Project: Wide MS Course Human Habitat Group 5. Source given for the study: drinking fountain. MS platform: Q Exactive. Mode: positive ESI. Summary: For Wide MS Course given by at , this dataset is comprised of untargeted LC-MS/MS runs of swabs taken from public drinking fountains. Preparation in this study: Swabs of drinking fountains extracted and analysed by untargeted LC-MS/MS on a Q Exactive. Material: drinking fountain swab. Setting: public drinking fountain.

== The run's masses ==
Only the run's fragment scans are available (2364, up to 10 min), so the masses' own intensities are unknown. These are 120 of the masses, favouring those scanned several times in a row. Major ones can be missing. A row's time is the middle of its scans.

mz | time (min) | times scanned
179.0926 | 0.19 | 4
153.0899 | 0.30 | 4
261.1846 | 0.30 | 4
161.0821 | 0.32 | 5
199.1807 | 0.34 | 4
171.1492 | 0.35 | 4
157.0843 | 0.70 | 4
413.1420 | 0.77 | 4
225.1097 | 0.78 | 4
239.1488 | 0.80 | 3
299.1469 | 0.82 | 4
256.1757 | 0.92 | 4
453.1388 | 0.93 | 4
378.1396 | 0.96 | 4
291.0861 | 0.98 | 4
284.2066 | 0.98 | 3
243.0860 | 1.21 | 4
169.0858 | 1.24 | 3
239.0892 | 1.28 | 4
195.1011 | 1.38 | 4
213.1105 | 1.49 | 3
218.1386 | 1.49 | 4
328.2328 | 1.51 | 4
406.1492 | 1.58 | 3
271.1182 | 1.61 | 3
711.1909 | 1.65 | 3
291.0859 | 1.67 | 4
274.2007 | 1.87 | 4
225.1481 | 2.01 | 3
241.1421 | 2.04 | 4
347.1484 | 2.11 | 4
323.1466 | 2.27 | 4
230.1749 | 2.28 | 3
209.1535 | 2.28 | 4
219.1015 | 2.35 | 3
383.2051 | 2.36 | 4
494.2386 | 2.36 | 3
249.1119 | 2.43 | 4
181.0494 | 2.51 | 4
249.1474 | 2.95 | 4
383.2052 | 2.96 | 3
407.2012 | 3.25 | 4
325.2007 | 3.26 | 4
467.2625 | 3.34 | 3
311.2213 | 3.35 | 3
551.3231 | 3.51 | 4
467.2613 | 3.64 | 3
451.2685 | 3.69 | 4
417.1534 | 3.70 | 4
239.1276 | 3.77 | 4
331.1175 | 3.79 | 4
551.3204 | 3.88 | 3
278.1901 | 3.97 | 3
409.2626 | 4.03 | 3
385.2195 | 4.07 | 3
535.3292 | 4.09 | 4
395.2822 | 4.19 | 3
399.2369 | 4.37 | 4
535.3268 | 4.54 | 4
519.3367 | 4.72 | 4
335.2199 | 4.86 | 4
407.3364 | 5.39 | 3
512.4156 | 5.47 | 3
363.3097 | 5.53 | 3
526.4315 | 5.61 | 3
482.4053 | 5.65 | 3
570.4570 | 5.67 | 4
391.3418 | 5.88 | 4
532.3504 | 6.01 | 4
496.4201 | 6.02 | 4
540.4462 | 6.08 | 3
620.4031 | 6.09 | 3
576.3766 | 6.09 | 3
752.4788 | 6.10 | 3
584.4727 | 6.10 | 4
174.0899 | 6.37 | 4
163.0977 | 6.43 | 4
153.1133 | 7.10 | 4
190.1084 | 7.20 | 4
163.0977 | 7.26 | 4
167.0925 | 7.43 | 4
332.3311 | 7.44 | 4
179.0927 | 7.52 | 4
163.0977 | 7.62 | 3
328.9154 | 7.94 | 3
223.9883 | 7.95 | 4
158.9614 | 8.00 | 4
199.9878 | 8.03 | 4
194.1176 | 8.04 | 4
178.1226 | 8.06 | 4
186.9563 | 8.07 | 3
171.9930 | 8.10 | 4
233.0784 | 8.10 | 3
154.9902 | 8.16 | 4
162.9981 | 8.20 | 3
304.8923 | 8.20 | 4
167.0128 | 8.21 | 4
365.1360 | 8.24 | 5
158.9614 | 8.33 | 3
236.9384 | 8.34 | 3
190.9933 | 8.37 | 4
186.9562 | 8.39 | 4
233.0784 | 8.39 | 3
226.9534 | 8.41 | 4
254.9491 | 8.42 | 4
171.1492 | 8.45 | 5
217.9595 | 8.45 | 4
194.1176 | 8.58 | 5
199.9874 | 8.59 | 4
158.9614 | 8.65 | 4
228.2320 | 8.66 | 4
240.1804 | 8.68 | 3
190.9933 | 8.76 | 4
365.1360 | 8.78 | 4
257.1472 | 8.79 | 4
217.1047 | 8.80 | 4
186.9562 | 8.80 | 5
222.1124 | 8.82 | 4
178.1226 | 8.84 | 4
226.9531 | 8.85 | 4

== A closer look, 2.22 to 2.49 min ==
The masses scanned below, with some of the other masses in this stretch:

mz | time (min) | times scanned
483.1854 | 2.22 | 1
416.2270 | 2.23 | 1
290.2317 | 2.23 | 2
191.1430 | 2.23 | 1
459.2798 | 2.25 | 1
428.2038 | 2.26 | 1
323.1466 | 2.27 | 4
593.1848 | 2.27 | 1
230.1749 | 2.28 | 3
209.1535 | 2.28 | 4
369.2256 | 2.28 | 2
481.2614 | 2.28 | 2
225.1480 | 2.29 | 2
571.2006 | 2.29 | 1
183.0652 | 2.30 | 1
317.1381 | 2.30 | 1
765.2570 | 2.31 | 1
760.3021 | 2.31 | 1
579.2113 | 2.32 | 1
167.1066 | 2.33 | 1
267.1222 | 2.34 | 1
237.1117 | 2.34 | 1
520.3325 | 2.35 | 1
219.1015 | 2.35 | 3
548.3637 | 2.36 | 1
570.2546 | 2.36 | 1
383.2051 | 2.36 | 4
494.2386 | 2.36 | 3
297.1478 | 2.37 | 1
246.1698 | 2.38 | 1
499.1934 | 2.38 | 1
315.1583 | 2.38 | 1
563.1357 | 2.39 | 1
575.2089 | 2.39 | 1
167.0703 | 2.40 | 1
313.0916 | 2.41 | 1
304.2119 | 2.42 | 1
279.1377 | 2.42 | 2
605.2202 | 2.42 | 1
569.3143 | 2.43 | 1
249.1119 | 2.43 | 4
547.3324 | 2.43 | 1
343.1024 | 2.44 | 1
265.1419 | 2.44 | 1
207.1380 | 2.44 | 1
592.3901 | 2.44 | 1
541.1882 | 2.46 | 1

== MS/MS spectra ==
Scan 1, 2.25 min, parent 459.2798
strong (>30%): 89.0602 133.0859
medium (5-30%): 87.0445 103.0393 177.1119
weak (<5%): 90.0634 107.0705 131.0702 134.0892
Formula C20H42O11, ion [M+H]+. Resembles decaethylene glycol (OCCOCCOCCOCCOCCOCCOCCOCCOCCOCCO) but not peak for peak; possibly an isomer. Belongs to Organic oxygen compounds > Organooxygen compounds.
Fragment ions:
- 87.0445 C4H7O2+
- 89.0602 C4H9O2+
- 107.0705 C4H11O3+
- 131.0702 C6H11O3+
- 133.0859 C6H13O3+
- 177.1119 C8H17O4+

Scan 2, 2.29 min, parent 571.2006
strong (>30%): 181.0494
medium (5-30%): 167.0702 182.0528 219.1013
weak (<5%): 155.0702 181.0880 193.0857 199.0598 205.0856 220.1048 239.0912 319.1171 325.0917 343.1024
Likely formula C26H34O14 ([M+H]+, ion C26H35O14+).
Fragment ions:
- 167.0702 C9H11O3+
- 181.0494 C9H9O4+
- 219.1013 C13H15O3+

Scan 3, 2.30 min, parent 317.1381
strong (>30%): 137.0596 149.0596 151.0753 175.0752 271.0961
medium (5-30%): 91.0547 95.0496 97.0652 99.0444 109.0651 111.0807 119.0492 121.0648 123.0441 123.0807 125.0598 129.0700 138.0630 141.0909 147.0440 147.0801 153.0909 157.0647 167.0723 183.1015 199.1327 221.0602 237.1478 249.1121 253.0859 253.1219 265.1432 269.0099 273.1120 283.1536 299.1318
Likely formula C18H20O5 ([M+H]+, ion C18H21O5+).
Fragment ions:
- 91.0547 C7H7+
- 95.0496 C6H7O+
- 97.0652 C6H9O+
- 99.0444 C5H7O2+
- 109.0651 C7H9O+
- 111.0807 C7H11O+
- 119.0492 C8H7O+ (loss of C10H14O4)
- 121.0648 C8H9O+ (loss of C10H12O4)
- 123.0441 C7H7O2+ (loss of C11H14O3)
- 125.0598 C7H9O2+ (loss of C11H12O3)
- 129.0700 C10H9+ (loss of C8H12O5)
- 137.0596 C8H9O2+ (loss of C10H12O3)
- 141.0909 C8H13O2+ (loss of C10H8O3)
- 147.0440 C9H7O2+ (loss of C9H14O3)
- 147.0801 C10H11O+ (loss of C8H10O4)
- 149.0596 C9H9O2+ (loss of C9H12O3)
- 151.0753 C9H11O2+ (loss of C9H10O3)
- 153.0909 C9H13O2+ (loss of C9H8O3)
- 157.0647 C11H9O+ (loss of C7H12O4)
- 175.0752 C11H11O2+ (loss of C7H10O3)
- 183.1015 C10H15O3+ (loss of C8H6O2)
- 221.0602 C15H9O2+
- 249.1121 C14H17O4+ (loss of C4H4O)
- 253.0859 C16H13O3+
- 253.1219 C17H17O2+ (loss of CH2O2 + H2O)
- 271.0961 C16H15O4+ (loss of C2H6O)
- 273.1120 C16H17O4+ (loss of C2H4O)

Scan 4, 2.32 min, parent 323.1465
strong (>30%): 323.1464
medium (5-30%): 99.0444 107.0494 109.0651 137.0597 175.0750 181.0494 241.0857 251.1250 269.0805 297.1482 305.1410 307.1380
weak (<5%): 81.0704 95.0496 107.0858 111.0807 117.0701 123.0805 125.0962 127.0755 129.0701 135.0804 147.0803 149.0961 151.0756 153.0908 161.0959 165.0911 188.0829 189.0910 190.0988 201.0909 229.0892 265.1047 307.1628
Ion formula probably C15H24NaO6+. This scan alone may not settle the call.
Fragment ions:
- 81.0704 C6H9+
- 95.0496 C6H7O+
- 99.0444 C5H7O2+
- 107.0494 C7H7O+
- 107.0858 C8H11+
- 109.0651 C7H9O+
- 111.0807 C7H11O+
- 117.0701 C9H9+
- 127.0755 C7H11O2+ (loss of C8H13NaO4)
- 129.0701 C10H9+
- 135.0804 C9H11O+ (loss of C6H13NaO5)
- 137.0597 C8H9O2+ (loss of C7H15NaO4)
- 147.0803 C10H11O+
- 149.0961 C10H13O+ (loss of C5H11NaO5)
- 151.0756 C9H11O2+ (loss of C6H13NaO4)
- 153.0908 C9H13O2+ (loss of C6H11NaO4)
- 161.0959 C11H13O+
- 165.0911 C10H13O2+ (loss of C5H11NaO4)
- 175.0750 C11H11O2+
- 181.0494 C9H9O4+
- 188.0829 C12H12O2+•
- 189.0910 C12H13O2+
- 190.0988 C12H14O2+•
- 201.0909 C13H13O2+
- 251.1250 C12H20NaO4+ (loss of C3H4O2)
- 265.1047 C12H18NaO5+ (loss of C3H6O)
- 323.1464 C15H24NaO6+ precursor

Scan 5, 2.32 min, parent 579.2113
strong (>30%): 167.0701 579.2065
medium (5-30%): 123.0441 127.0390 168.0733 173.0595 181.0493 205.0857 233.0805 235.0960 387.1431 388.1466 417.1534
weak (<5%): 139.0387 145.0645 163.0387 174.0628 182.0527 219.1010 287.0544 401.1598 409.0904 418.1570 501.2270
Fragments with one fitting formula: 127.0390 C6H7O3+, 123.0441 C7H7O2+.

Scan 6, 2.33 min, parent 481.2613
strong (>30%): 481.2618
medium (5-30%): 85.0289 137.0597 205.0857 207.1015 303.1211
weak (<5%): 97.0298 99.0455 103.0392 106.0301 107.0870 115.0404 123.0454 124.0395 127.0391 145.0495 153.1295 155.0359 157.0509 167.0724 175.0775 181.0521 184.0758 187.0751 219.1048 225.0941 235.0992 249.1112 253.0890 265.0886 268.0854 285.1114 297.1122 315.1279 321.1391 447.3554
Elutes with scan 1, and the two masses fit one molecule, C20H42O11, as [M+H]+ there and [M+Na]+ here. Tentatively decaethylene glycol, OCCOCCOCCOCCOCCOCCOCCOCCOCCOCCO (C20H42O11, [M+Na]+). This ion alone may not settle the call.
Fragment ions:
- 85.0289 C4H5O2+
- 103.0392 C4H7O3+
- 127.0391 C6H7O3+
- 137.0597 C8H9O2+
- 145.0495 C6H9O4+
- 187.0751 C12H11O2+
- 205.0857 C12H13O3+
- 207.1015 C12H15O3+
- 249.1112 C14H17O4+
- 265.0886 C8H18NaO8+
- 315.1279 C11H23O10+ (loss of C9H19NaO)
- 481.2618 C20H42NaO11+ precursor

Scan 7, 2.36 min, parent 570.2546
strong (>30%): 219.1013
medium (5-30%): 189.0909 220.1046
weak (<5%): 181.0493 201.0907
Tentatively 5'-Methoxyisolariciresinol 3alpha-O-beta-glucopyranoside, COc1cc2c(cc1O)C(c1cc(OC)c(O)c(OC)c1)C(COC1OC(CO)C(O)C(O)C1O)C(CO)C2 or a related isomer (C27H36O12, [M+NH4]+). Likely class: Lignan glycosides.
Fragment ions:
- 181.0493 C9H9O4+
- 189.0909 C12H13O2+
- 219.1013 C13H15O3+
Possible structures for C27H36O12 [M+NH4]+ (probability):
- 5'-Methoxyisolariciresinol 3alpha-O-beta-glucopyranoside, COc1cc2c(cc1O)C(c1cc(OC)c(O)c(OC)c1)C(COC1OC(CO)C(O)C(O)C1O)C(CO)C2, p=18%
- Lyoniside, COc1cc(C2c3c(cc(OC)c(O)c3OC)CC(CO)C2COC2OCC(O)C(O)C2O)cc(OC)c1O, p=13%
- other, p=69%

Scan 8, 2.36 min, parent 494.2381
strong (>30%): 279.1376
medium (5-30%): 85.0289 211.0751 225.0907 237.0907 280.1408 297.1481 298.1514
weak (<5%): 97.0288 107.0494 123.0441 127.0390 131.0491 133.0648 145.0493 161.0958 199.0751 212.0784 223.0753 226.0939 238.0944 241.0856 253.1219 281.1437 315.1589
Likely formula C25H32O9 ([M+NH4]+, ion C25H36NO9+).

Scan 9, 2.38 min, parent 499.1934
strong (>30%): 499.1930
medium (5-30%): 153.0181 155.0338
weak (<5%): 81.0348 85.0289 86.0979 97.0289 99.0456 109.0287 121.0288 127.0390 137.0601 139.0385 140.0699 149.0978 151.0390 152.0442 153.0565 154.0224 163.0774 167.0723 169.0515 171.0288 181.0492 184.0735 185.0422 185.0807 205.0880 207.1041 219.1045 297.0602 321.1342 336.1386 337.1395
Comes out with scan 8, and together they fit one molecule, C25H32O9, as [M+NH4]+ there and [M+Na]+ here. That would make the ion C25H32NaO9+.
Fragment ions:
- 85.0289 C4H5O2+
- 97.0289 C5H5O2+
- 109.0287 C6H5O2+
- 121.0288 C7H5O2+
- 127.0390 C6H7O3+
- 137.0601 C8H9O2+
- 139.0385 C7H7O3+
- 151.0390 C8H7O3+
- 153.0181 C7H5O4+
- 155.0338 C7H7O4+
- 171.0288 C7H7O5+
- 181.0492 C9H9O4+
- 185.0422 C6H10NaO5+
- 185.0807 C9H13O4+
- 297.0602 C13H13O8+
- 321.1342 C17H21O6+ (loss of C8H11NaO3)
- 337.1395 C19H22NaO4+ (loss of C6H10O5)
- 499.1930 C25H32NaO9+ precursor

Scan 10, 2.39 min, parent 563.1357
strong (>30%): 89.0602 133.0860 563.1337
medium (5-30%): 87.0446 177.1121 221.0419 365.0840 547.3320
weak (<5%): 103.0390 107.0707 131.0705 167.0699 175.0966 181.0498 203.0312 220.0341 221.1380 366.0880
Tentatively COc1cc(C(=O)OCC2OC(Oc3c(OC)cc(C(=O)O)cc3OC)C(O)C(O)C2O)cc(OC)c1O or a related isomer (C24H28O14, [M+Na]+). Likely class: Tannins.
Fragment ions:
- 87.0446 C4H7O2+
- 89.0602 C4H9O2+
- 131.0705 C6H11O3+
- 133.0860 C6H13O3+
- 177.1121 C8H17O4+
- 221.0419 C9H10NaO5+
- 365.0840 C15H18NaO9+ (loss of C9H10O5)
- 563.1337 C24H28NaO14+ precursor
Possible structures for C24H28O14 [M+Na]+ (probability):
- COc1cc(C(=O)OCC2OC(Oc3c(OC)cc(C(=O)O)cc3OC)C(O)C(O)C2O)cc(OC)c1O, p=41%
- COc1cc(C(=O)OCC2OC(OC(=O)c3cc(OC)c(O)c(OC)c3)C(O)C(O)C2O)cc(OC)c1O, p=12%
- other, p=47%

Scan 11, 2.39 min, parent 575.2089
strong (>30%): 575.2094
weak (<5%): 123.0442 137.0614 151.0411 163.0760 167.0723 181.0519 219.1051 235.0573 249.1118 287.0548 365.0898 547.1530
Comes out with scan 7, and the two masses fit one molecule, C27H36O12, as [M+NH4]+ there and [M+Na]+ here. That would make the ion C27H36NaO12+.
Fragment ions:
- 123.0442 C7H7O2+
- 163.0760 C10H11O2+
- 235.0573 C10H12NaO5+
- 249.1118 C14H17O4+
- 287.0548 C15H11O6+
- 575.2094 C27H36NaO12+ precursor
Possible structures for C27H36O12 [M+Na]+ (probability):
- Lyoniside, COc1cc(C2c3c(cc(OC)c(O)c3OC)CC(CO)C2COC2OCC(O)C(O)C2O)cc(OC)c1O, p=8%
- COc1cc(C2c3c(cc(OC)c(O)c3OC)CC(CO)C2COC2OC(CO)C(O)C(O)C2O)ccc1O, p=3%
- other, p=89%

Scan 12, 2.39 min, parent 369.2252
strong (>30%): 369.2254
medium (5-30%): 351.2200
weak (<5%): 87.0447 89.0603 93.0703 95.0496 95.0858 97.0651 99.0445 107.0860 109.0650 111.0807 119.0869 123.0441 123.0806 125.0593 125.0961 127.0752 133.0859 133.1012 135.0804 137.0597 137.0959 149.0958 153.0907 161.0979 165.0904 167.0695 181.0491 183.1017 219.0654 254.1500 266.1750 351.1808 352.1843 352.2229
Ion formula probably C20H33O6+. This scan alone may not settle the call.
Fragment ions:
- 87.0447 C4H7O2+
- 89.0603 C4H9O2+
- 93.0703 C7H9+
- 95.0496 C6H7O+
- 95.0858 C7H11+
- 97.0651 C6H9O+
- 99.0445 C5H7O2+
- 107.0860 C8H11+
- 109.0650 C7H9O+
- 111.0807 C7H11O+
- 123.0441 C7H7O2+
- 125.0593 C7H9O2+
- 127.0752 C7H11O2+
- 133.0859 C6H13O3+
- 133.1012 C10H13+
- 135.0804 C9H11O+
- 137.0597 C8H9O2+
- 137.0959 C9H13O+
- 149.0958 C10H13O+
- 153.0907 C9H13O2+
- 165.0904 C10H13O2+
- 167.0695 C9H11O3+
- 181.0491 C9H9O4+ (loss of C11H24O2)
- 183.1017 C10H15O3+ (loss of C10H18O3)
- 254.1500 C14H22O4+•
- 369.2254 C20H33O6+ precursor
Possible structures for C20H32O6 [M+H]+ (probability):
- Picronolide, CCC1OC(=O)C(C)C(=O)C(C)C(O)C(C)CC(C)C(=O)C=CC1(C)O, p=6%
- C=C1C(=O)OC2(C)CCC1CC(O)C1(C)CCC(O1)C(C)(O)CCC2O, p=3%
- CCC1OC(=O)C(C)C(=O)C(C)C(O)C(C)(O)CC(C)C(=O)C=CC1C, p=3%
- other, p=88%

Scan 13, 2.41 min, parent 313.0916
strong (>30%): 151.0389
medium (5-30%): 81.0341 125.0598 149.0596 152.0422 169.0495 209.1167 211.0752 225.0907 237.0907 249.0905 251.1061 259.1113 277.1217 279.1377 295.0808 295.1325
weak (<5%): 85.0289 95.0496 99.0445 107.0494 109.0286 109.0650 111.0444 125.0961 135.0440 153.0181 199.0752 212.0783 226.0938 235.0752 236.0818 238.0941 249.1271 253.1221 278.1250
Ion formula probably C14H17O8+.
Fragment ions:
- 81.0341 C5H5O+
- 85.0289 C4H5O2+
- 99.0445 C5H7O2+
- 109.0286 C6H5O2+
- 125.0598 C7H9O2+ (loss of C7H8O6)
- 149.0596 C9H9O2+ (loss of C5H8O6)
- 151.0389 C8H7O3+ (loss of C6H10O5)
- 153.0181 C7H5O4+ (loss of C7H12O4)
- 169.0495 C8H9O4+ (loss of C6H8O4)
- 295.0808 C14H15O7+ (loss of H2O)

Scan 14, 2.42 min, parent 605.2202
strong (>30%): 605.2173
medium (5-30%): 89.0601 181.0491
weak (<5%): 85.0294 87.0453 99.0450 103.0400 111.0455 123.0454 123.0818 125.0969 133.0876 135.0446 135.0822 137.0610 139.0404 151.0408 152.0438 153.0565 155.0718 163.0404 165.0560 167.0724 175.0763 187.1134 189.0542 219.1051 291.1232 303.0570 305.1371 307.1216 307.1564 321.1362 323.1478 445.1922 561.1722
Ion formula probably C28H38NaO13+. This scan alone may not settle the call.

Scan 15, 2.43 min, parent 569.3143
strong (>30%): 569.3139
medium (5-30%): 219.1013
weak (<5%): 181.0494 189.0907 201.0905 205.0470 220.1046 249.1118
Likely dodecaethylene glycol, OCCOCCOCCOCCOCCOCCOCCOCCOCCOCCOCCOCCO (C24H50O13, [M+Na]+). Likely class: Organooxygen compounds. This ion alone may not settle the call.
Fragment ions:
- 181.0494 C9H9O4+
- 189.0907 C12H13O2+
- 219.1013 C13H15O3+
- 249.1118 C14H17O4+
- 569.3139 C24H50NaO13+ precursor

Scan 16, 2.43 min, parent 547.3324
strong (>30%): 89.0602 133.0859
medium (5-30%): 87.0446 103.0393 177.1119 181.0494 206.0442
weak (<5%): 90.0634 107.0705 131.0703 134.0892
Appears at about the same time as scan 15, and the two masses fit one molecule, C24H50O13, as [M+Na]+ there and [M+H]+ here. Likely dodecaethylene glycol, OCCOCCOCCOCCOCCOCCOCCOCCOCCOCCOCCOCCO (C24H50O13, [M+H]+). Likely class: Organooxygen compounds.
Fragment ions:
- 87.0446 C4H7O2+
- 89.0602 C4H9O2+ (piece *CCOCCO)
- 103.0393 C4H7O3+
- 133.0859 C6H13O3+ (piece *CCOCCOCCO)
- 177.1119 C8H17O4+ (piece *CCOCCOCCOCCO)
- 181.0494 C9H9O4+
Possible structures for C24H50O13 [M+H]+ (probability):
- dodecaethylene glycol, OCCOCCOCCOCCOCCOCCOCCOCCOCCOCCOCCOCCO, p=82%
- other, p=18%

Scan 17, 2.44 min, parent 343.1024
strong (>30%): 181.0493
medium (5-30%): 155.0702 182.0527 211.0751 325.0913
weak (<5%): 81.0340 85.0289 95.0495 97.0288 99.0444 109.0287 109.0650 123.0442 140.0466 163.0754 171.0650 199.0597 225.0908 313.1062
Tentatively COc1cc(C(=O)OCC2OC(O)C(O)C(O)C2O)cc(OC)c1O or a related isomer (C15H20O10, [M+H-H2O]+).
Fragment ions:
- 81.0340 C5H5O+
- 155.0702 C8H11O3+ (loss of C7H8O6)
- 181.0493 C9H9O4+ (loss of C6H10O5)
- 211.0751 C14H11O2+
- 325.0913 C15H17O8+ (loss of H2O)
Possible structures for C15H20O10 [M+H-H2O]+ (probability):
- COc1cc(C(=O)OCC2OC(O)C(O)C(O)C2O)cc(OC)c1O, p=38%
- Benzoic acid + 1O, 2MeO, O-Hex, COc1cc(C(=O)OC2OC(CO)C(O)C(O)C2O)cc(OC)c1O, p=6%
- other, p=56%

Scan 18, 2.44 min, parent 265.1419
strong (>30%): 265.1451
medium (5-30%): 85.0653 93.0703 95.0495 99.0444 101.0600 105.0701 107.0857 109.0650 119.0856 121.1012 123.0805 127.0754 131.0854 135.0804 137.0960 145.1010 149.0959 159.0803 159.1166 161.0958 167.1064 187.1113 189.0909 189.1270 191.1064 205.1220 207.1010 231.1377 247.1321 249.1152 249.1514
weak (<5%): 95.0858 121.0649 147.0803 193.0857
Neutral losses: H2O to 247.1321, C2H4O2 to 205.1220. Fragments with one fitting formula: 159.1166 C12H15+, 149.0959 C10H13O+, 145.1010 C11H13+, 137.0960 C9H13O+, 135.0804 C9H11O+, 131.0854 C10H11+, 127.0754 C7H11O2+, 121.1012 C9H13+, 121.0649 C8H9O+, 119.0856 C9H11+, 109.0650 C7H9O+, 107.0857 C8H11+, 105.0701 C8H9+, 101.0600 C5H9O2+, 99.0444 C5H7O2+, 95.0858 C7H11+, 95.0495 C6H7O+, 93.0703 C7H9+, 85.0653 C5H9O+.

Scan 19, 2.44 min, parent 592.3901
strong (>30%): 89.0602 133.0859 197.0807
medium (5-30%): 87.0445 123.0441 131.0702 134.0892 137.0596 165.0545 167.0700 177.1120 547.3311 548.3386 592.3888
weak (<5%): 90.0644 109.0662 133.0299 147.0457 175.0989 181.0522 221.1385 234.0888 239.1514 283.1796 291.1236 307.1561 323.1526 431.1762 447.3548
Ion formula probably C26H58NO13+.
Fragment ions:
- 87.0445 C4H7O2+
- 89.0602 C4H9O2+
- 123.0441 C7H7O2+
- 131.0702 C6H11O3+
- 133.0859 C6H13O3+
- 137.0596 C8H9O2+
- 165.0545 C9H9O3+
- 167.0700 C9H11O3+
- 177.1120 C8H17O4+
- 197.0807 C10H13O4+
- 221.1385 C10H21O5+
- 547.3311 C24H51O13+ (loss of C2H7N)
- 592.3888 C26H58NO13+ precursor
Possible structures for C26H54O13 [M+NH4]+ (probability):
- CCOCCOCCOCCOCCOCCOCCOCCOCCOCCOCCOCCOCCO, p=8%
- OCCOCCOCCOCCOCCOCCCCOCCOCCOCCOCCOCCOCCO, p=7%
- other, p=85%

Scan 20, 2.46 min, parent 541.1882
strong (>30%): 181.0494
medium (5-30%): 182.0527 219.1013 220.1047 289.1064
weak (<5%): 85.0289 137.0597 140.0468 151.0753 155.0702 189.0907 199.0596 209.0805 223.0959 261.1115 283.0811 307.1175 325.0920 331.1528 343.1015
Candidate ion formulas, none certain: C20H33N2O15+ 0.34.

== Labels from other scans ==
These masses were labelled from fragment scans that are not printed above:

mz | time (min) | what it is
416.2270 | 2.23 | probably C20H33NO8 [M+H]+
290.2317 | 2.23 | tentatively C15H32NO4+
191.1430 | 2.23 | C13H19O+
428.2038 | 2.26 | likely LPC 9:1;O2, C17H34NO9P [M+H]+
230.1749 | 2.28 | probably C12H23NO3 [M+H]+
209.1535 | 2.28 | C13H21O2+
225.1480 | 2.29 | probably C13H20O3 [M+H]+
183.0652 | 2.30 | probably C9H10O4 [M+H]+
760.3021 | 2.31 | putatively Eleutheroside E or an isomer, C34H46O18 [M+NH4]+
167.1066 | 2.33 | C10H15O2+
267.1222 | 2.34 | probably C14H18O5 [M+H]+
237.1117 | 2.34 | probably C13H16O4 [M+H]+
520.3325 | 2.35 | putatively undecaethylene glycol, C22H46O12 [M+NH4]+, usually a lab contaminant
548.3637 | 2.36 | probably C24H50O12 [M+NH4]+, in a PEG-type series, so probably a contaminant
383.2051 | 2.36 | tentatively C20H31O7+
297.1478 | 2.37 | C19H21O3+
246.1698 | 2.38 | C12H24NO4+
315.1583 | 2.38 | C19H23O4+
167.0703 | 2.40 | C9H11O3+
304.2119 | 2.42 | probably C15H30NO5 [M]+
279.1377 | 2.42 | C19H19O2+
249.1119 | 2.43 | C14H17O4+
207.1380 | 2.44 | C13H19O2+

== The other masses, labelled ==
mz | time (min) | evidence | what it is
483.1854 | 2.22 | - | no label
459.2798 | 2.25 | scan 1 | tentatively decaethylene glycol or an isomer, C20H42O11 [M+H]+, usually a lab contaminant
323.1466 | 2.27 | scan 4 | tentatively C15H24NaO6+
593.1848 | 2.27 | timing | probably [M+Na]+ of the molecule that gives 571.2006 (C26H34O14)
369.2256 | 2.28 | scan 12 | tentatively C20H33O6+
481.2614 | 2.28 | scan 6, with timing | probably [M+Na]+ of the molecule that gives 459.2798 (tentatively decaethylene glycol or an isomer), usually a lab contaminant
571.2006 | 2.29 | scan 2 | probably C26H34O14 [M+H]+
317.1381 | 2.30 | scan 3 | probably C18H20O5 [M+H]+
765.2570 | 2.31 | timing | probably [M+Na]+ of the molecule that gives 760.3021 (putatively Eleutheroside E or an isomer)
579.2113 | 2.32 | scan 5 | no label
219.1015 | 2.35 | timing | probably [M+H-H2O]+ of the molecule that gives 237.1117 (C13H16O4)
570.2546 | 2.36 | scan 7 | tentatively 5'-Methoxyisolariciresinol 3alpha-O-beta-glucopyranoside or an isomer, C27H36O12 [M+NH4]+
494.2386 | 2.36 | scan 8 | probably C25H32O9 [M+NH4]+
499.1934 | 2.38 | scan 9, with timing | probably [M+Na]+ of the molecule that gives 494.2386 (C25H32O9)
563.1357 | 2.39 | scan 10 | tentatively COc1cc(C(=O)OCC2OC(Oc3c(OC)cc(C(=O)O)cc3OC)C(O)C(O)C2O)cc(OC)c1O or an isomer, C24H28O14 [M+Na]+
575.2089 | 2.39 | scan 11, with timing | probably [M+Na]+ of the molecule that gives 570.2546 (C27H36O12)
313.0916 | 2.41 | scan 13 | tentatively C14H17O8+
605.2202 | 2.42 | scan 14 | tentatively C28H38NaO13+
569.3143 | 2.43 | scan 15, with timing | probably [M+Na]+ of the molecule that gives 547.3324 (likely dodecaethylene glycol), usually a lab contaminant
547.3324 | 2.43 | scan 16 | likely dodecaethylene glycol, C24H50O13 [M+H]+, usually a lab contaminant
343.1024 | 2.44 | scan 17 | tentatively COc1cc(C(=O)OCC2OC(O)C(O)C(O)C2O)cc(OC)c1O or an isomer, C15H20O10 [M+H-H2O]+
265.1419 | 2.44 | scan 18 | no label
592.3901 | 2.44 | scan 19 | tentatively C26H58NO13+, in a PEG-type series, so probably a contaminant
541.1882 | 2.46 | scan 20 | no label

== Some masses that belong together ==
- At 2.25 min, 2 masses probably come from one molecule, tentatively decaethylene glycol or an isomer (C20H42O11), usually a lab contaminant: 459.2798 [M+H]+ and 481.2614 [M+Na]+.
- At 2.29 min, 2 masses probably come from one molecule, C26H34O14: 571.2006 [M+H]+ and 593.1848 [M+Na]+.
- At 2.31 min, 2 masses probably come from one molecule, putatively Eleutheroside E or an isomer (C34H46O18): 760.3021 [M+NH4]+ and 765.2570 [M+Na]+.
- At 2.34 min, 2 masses probably come from one molecule, C13H16O4: 237.1117 [M+H]+ and 219.1015 [M+H-H2O]+.
- At 2.36 min, 2 masses probably come from one molecule, tentatively 5'-Methoxyisolariciresinol 3alpha-O-beta-glucopyranoside or an isomer (C27H36O12): 570.2546 [M+NH4]+ and 575.2089 [M+Na]+.
- At 2.36 min, 2 masses probably come from one molecule, C25H32O9: 494.2386 [M+NH4]+ and 499.1934 [M+Na]+.
- At 2.43 min, 2 masses probably come from one molecule, likely dodecaethylene glycol (C24H50O13), usually a lab contaminant: 547.3324 [M+H]+ and 569.3143 [M+Na]+.